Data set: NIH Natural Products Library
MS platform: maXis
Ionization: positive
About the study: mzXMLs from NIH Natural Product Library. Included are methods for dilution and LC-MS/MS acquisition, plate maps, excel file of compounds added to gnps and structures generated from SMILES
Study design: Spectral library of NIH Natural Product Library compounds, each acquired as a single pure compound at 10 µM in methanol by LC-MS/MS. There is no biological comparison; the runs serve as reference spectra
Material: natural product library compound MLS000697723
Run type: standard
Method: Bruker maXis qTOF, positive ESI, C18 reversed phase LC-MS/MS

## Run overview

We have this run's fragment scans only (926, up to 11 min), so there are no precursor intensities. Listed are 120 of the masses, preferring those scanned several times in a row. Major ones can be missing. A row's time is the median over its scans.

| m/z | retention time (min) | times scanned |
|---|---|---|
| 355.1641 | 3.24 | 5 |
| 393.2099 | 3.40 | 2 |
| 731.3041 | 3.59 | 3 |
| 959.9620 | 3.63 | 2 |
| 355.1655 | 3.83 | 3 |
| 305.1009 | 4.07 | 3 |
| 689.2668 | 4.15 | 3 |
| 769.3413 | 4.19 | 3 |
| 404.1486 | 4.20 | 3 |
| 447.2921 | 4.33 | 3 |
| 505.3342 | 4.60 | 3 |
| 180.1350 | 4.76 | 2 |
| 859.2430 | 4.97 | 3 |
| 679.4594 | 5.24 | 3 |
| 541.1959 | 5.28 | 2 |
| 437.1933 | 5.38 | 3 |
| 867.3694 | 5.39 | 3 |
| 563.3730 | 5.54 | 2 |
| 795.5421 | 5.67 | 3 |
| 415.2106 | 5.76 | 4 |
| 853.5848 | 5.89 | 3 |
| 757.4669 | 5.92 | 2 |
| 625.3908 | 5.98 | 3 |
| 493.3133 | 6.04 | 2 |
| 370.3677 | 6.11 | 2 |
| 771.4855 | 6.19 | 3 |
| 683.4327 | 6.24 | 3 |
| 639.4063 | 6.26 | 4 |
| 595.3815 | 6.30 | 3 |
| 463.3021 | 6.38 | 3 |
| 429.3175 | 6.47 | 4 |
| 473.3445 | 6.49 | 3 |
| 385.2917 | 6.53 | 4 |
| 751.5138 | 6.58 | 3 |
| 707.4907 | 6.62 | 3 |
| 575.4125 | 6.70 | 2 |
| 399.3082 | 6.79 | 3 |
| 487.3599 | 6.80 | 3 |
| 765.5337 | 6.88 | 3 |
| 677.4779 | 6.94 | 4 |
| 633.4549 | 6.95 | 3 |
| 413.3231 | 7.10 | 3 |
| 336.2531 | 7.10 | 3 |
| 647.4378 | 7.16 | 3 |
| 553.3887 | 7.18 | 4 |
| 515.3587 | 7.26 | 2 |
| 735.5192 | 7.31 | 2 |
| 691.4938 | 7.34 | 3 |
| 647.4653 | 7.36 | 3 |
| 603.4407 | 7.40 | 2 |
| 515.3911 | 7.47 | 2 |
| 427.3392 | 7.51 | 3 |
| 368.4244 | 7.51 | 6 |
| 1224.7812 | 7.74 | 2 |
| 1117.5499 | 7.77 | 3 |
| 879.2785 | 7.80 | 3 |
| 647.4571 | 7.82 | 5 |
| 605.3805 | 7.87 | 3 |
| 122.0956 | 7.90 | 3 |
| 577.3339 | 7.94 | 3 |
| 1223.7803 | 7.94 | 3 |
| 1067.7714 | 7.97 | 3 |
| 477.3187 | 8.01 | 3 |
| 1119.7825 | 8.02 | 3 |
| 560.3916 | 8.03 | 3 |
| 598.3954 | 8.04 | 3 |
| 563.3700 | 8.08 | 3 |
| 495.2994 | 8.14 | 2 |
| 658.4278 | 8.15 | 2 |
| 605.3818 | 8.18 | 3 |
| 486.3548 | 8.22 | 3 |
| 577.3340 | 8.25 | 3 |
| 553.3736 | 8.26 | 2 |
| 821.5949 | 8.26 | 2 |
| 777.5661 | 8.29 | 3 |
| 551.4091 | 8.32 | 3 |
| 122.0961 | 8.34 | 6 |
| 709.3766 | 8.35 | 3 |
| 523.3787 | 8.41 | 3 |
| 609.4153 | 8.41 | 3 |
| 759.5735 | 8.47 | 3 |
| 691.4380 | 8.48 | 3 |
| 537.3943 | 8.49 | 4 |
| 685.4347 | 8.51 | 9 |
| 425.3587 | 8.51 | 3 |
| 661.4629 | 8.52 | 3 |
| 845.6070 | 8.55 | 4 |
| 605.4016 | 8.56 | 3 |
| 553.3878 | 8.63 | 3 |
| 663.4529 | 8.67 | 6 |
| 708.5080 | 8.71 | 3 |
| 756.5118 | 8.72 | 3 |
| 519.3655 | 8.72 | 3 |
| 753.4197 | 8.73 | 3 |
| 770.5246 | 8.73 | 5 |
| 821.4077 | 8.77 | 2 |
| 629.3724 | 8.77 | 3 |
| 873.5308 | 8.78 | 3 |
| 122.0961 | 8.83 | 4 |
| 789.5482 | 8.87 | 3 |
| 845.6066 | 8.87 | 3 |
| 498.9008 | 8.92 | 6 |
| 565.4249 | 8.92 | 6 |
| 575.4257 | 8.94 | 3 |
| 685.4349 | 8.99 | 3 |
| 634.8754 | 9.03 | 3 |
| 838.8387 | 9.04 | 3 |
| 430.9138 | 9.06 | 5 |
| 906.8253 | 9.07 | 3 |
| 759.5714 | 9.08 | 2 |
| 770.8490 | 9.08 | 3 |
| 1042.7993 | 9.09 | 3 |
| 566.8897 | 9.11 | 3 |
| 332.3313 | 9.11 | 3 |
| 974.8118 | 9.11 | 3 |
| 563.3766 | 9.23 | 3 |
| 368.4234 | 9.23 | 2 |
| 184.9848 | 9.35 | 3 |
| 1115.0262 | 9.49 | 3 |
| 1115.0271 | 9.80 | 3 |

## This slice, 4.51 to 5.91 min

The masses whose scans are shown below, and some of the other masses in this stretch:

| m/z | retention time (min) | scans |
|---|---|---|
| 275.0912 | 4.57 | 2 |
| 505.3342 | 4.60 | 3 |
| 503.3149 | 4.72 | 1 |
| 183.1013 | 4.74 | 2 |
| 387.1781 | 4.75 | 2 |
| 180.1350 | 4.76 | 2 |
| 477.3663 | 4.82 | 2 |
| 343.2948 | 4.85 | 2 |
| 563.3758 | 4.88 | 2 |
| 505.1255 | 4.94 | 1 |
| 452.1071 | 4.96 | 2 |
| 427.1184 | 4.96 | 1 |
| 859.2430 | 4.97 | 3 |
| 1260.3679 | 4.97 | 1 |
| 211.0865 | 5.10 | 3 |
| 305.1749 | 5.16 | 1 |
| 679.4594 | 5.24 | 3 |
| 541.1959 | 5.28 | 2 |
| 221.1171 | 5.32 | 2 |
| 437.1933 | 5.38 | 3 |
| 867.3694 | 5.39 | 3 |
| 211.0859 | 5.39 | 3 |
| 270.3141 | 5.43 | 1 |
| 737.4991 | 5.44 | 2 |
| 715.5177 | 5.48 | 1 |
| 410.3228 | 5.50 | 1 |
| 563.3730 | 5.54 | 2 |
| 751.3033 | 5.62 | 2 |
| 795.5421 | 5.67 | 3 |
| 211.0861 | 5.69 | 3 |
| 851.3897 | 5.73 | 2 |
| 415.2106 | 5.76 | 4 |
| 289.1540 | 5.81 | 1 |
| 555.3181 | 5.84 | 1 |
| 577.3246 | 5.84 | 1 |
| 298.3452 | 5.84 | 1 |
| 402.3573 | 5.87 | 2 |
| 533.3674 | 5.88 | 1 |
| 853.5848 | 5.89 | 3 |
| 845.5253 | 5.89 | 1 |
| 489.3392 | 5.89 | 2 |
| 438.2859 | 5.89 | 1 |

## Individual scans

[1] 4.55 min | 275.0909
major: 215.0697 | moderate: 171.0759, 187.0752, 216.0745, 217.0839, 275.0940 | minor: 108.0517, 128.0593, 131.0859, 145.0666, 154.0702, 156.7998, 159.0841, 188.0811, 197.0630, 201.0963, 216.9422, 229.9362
Ion C15H15O5+, likely [M+H]+ of C15H14O5; structure open. This scan alone may not settle the call. (p = 0.76).
Fragment ions:
275.0940 C15H15O5+ precursor
215.0697 C13H11O3+ loss of C2H4O2
187.0752 C12H11O2+ loss of C3H4O3
145.0666 C10H9O+
131.0859 C10H11+
Candidates for C15H14O5 [M+H]+, with the chance of each:
O=C(O)COc1ccc2c3c(c(=O)oc2c1)CCCC3, p=0.27
Cc1c(OCC(=O)O)ccc2c3c(c(=O)oc12)CCC3, p=0.08
2-[(9-oxo-5,6,7,8-tetrahydroxanthen-3-yl)oxy]acetic acid, O=C(O)COc1ccc2c(=O)c3c(oc2c1)CCCC3, p=0.03
none of these, p=0.62

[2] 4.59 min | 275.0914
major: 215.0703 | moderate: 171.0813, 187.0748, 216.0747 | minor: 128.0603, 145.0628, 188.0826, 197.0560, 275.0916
Ion C15H15O5+, likely [M+H]+ of C15H14O5; structure open. (p = 0.76).
Fragment ions:
275.0916 C15H15O5+ precursor
215.0703 C13H11O3+ loss of C2H4O2
187.0748 C12H11O2+ loss of C3H4O3
171.0813 C12H11O+

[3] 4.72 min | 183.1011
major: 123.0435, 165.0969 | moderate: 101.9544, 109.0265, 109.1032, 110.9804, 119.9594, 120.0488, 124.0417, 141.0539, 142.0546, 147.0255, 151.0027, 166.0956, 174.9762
Ion C10H15O3+, likely [M+H]+ of C10H14O3; structure open. Much of the strong signal is not assigned to this ion.

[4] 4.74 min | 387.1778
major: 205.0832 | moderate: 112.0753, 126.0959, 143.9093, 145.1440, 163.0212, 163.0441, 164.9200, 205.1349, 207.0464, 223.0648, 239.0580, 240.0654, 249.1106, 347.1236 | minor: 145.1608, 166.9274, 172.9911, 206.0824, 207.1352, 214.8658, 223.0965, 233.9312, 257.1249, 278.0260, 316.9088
Comes out with scan 3, and the two masses fit one molecule, C10H14O3, as [M+H]+ there and [2M+Na]+ here. Without that clue: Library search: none. No formula scored well. By mass alone: 145.1608 C9H21O+, 145.1440 C6H17N4+.

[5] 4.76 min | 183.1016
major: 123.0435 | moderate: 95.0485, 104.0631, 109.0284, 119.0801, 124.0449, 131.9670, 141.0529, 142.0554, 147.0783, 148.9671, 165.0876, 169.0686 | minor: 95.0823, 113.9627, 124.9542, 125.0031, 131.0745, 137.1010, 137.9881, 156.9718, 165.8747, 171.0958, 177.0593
Ion C10H15O3+, likely [M+H]+ of C10H14O3; structure open. (p = 0.85).
Fragment ions:
123.0435 C7H7O2+ loss of C3H8O
109.0284 C6H5O2+ loss of C4H10O
95.0485 C6H7O+ loss of C4H8O2
Candidates for C10H14O3 [M+H]+, with the chance of each:
Phomopone A, CC1CCC2=C(CCC(O)C2=O)O1, p=0.15
Xylariolide F, Cc1oc(=O)ccc1CCC(C)O, p=0.05
Xylariolide D, CCCC(O)c1ccc(=O)oc1C, p=0.04
none of these, p=0.76

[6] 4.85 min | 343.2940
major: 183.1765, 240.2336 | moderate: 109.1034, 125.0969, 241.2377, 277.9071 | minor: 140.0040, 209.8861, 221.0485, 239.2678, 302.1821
Composition C19H39N2O3+; not identified further. (p = 1.00). Likely class: Carboxylic acids and derivatives.
Fragment ions:
240.2336 C15H30NO+
183.1765 C12H23O+
125.0969 C8H13O+

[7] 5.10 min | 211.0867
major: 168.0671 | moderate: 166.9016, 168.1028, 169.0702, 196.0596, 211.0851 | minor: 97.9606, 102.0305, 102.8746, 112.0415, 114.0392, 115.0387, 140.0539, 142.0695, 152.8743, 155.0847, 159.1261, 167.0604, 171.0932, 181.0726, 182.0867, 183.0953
Ion C13H11N2O+, likely [M+H]+ of C13H10N2O; structure open. (p = 0.92).
Fragment ions:
211.0851 C13H11N2O+ precursor
167.0604 C11H7N2+ loss of C2H4O
155.0847 C12H11+ loss of CN2O
Candidates, with the chance of each:
2-Methoxyphenazine, COc1ccc2nc3ccccc3nc2c1 as [M+H]+, p=0.06
1-Methoxyphenazine, COc1cccc2nc3ccccc3nc12 as [M+H]+, p=0.06
C[n+]1c2ccccc2nc2cc(O)ccc21 as [M]+, p=0.06
none of these, p=0.82

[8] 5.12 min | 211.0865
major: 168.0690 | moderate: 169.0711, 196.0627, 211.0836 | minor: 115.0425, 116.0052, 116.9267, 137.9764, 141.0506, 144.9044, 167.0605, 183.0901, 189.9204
Ion C13H11N2O+, likely [M+H]+ of C13H10N2O; structure open. (p = 0.96).
Fragment ions:
183.0901 C12H11N2+ loss of CO
167.0605 C11H7N2+ loss of C2H4O

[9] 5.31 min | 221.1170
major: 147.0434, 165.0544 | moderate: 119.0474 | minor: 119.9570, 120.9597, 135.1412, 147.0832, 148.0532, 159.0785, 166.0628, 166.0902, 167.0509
Ion C13H17O3+, likely [M+H]+ of C13H16O3; structure open. (p = 0.83).
Fragment ions:
165.0544 C9H9O3+ loss of C4H8
147.0434 C9H7O2+ loss of C4H10O

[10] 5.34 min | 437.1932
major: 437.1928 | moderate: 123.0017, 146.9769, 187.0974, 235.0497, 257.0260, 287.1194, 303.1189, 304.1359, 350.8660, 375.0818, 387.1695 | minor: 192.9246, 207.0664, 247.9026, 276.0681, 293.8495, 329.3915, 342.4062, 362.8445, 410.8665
Best ion formula, uncertain: C24H30NaO6+. This scan alone may not settle the call.

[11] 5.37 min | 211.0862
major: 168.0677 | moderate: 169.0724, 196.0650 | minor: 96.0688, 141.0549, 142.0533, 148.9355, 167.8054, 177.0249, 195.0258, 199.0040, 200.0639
Ion C13H11N2O+, likely [M+H]+ of C13H10N2O; structure open. This scan alone may not settle the call. (p = 0.91).
Candidates for C13H10N2O [M+H]+, with the chance of each:
2-Methoxyphenazine, COc1ccc2nc3ccccc3nc2c1, p=0.16
methoxy-PEPy, COc1cncc(C#Cc2ccccn2)c1, p=0.04
none of these, p=0.80

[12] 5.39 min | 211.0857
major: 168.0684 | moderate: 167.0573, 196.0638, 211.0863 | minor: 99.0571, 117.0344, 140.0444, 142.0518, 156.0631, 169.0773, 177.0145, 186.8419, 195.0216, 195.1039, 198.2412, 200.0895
Ion C13H11N2O+, likely [M+H]+ of C13H10N2O; structure open. (p = 0.98).
Fragment ions:
211.0863 C13H11N2O+ precursor
169.0773 C11H9N2+ loss of C2H2O
117.0344 C8H5O+ loss of C5H6N2
Candidates for C13H10N2O [M+H]+, with the chance of each:
2-Methoxyphenazine, COc1ccc2nc3ccccc3nc2c1, p=0.18
methoxy-PEPy, COc1cncc(C#Cc2ccccn2)c1, p=0.05
none of these, p=0.77

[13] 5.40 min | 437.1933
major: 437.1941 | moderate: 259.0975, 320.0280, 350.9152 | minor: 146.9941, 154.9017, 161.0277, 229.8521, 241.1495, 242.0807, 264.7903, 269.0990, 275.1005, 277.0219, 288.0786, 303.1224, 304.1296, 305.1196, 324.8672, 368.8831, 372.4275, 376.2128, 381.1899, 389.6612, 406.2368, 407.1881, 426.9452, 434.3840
Best ion formula, uncertain: C24H30NaO6+. This scan alone may not settle the call.

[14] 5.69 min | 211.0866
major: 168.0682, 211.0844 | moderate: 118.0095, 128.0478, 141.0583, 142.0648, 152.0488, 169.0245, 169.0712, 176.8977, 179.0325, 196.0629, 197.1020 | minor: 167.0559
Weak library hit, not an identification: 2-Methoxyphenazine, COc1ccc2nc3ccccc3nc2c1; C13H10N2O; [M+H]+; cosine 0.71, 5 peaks. Formula candidates: C13H11N2O+, score 0.87. The first would be C13H10N2O as [M+H]+. If C13H11N2O+: assigned ions: 152.0488 C11H6N+, 142.0648 C10H8N+.

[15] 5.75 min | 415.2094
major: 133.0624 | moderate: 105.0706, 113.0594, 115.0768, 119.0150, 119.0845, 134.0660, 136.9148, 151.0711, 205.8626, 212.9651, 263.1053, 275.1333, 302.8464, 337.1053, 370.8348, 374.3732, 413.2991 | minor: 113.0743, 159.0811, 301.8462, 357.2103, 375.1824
Best ion formula, uncertain: C24H31O6+. This scan alone may not settle the call. Much of the strong signal is not assigned to this ion.

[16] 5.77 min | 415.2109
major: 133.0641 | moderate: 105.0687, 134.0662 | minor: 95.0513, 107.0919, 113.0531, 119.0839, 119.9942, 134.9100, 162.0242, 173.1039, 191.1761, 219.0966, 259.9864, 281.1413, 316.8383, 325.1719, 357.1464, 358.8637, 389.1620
Best ion formula, uncertain: C24H31O6+. (p = 0.58).
Fragment ions:
281.1413 C15H21O5+
133.0641 C9H9O+
105.0687 C8H9+
Candidates for C24H30O6 [M+H]+, with the chance of each:
CCc1ccc(C2OC3COC(c4ccc(CC)cc4)OC3C(C(O)CO)O2)cc1, p=0.10
none of these, p=0.90

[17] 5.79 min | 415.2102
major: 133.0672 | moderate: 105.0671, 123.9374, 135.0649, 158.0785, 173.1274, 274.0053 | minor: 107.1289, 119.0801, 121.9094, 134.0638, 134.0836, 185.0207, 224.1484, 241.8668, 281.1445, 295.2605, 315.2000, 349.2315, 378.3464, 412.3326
Best ion formula, uncertain: C24H31O6+. This scan alone may not settle the call. Much of the strong signal is not assigned to this ion.

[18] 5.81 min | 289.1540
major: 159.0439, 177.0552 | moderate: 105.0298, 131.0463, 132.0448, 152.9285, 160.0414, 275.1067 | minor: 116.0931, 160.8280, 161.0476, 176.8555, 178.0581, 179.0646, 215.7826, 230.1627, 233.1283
Best ion formula, uncertain: C12H27NaO4P+. Another ion of the same compound would help confirm this. Much of the strong signal is not assigned to this ion.

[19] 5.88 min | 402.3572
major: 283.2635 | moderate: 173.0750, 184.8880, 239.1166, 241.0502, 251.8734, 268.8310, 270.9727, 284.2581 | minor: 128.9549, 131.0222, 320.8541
Best ion formula, uncertain: C23H48NO4+. This scan alone may not settle the call. (p = 0.69).
Fragment ions:
284.2581 C17H34NO2+
283.2635 C18H35O2+

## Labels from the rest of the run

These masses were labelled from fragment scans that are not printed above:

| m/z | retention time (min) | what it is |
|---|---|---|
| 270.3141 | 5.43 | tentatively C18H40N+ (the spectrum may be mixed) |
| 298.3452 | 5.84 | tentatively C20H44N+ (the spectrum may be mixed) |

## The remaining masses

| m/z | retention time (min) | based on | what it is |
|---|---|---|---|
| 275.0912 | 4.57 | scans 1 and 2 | probably C15H14O5 [M+H]+ |
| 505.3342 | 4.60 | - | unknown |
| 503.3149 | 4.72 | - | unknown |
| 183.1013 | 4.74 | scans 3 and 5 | probably C10H14O3 [M+H]+ (the spectrum may be mixed) |
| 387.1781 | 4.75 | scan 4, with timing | probably [2M+Na]+ of the molecule that gives 183.1013 (C10H14O3) |
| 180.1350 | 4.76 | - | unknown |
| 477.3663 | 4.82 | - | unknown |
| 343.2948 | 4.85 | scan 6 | C19H39N2O3+ |
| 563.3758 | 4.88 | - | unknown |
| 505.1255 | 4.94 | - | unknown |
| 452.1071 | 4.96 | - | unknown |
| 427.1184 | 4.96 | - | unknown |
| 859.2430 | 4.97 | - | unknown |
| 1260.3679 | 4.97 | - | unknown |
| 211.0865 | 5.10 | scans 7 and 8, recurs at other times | probably C13H10N2O [M+H]+ (perhaps background, or a peak's tail) |
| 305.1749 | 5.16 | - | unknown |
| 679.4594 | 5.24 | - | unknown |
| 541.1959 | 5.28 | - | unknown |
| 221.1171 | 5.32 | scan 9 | probably C13H16O3 [M+H]+ |
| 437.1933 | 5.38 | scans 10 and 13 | tentatively C24H30NaO6+ |
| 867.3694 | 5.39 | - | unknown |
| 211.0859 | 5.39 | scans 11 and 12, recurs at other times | probably C13H10N2O [M+H]+ (perhaps background, or a peak's tail) |
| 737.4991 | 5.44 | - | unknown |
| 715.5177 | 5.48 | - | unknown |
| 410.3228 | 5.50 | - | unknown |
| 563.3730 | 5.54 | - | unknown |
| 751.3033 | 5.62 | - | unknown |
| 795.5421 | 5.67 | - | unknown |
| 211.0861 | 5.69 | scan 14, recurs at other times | unknown (perhaps background, or a peak's tail) |
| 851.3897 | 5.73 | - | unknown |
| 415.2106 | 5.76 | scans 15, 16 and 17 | tentatively C24H31O6+ (the spectrum may be mixed) |
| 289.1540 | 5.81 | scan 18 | tentatively C12H27NaO4P+ (the spectrum may be mixed) |
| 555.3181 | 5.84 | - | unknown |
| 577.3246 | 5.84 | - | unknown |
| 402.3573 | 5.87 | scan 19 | tentatively C23H48NO4+ |
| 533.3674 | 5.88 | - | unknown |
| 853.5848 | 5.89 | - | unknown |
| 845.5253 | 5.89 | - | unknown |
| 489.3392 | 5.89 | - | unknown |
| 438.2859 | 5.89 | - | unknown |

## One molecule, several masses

- At 4.74 min, 2 masses probably come from one molecule, C10H14O3: 183.1013 [M+H]+ and 387.1781 [2M+Na]+.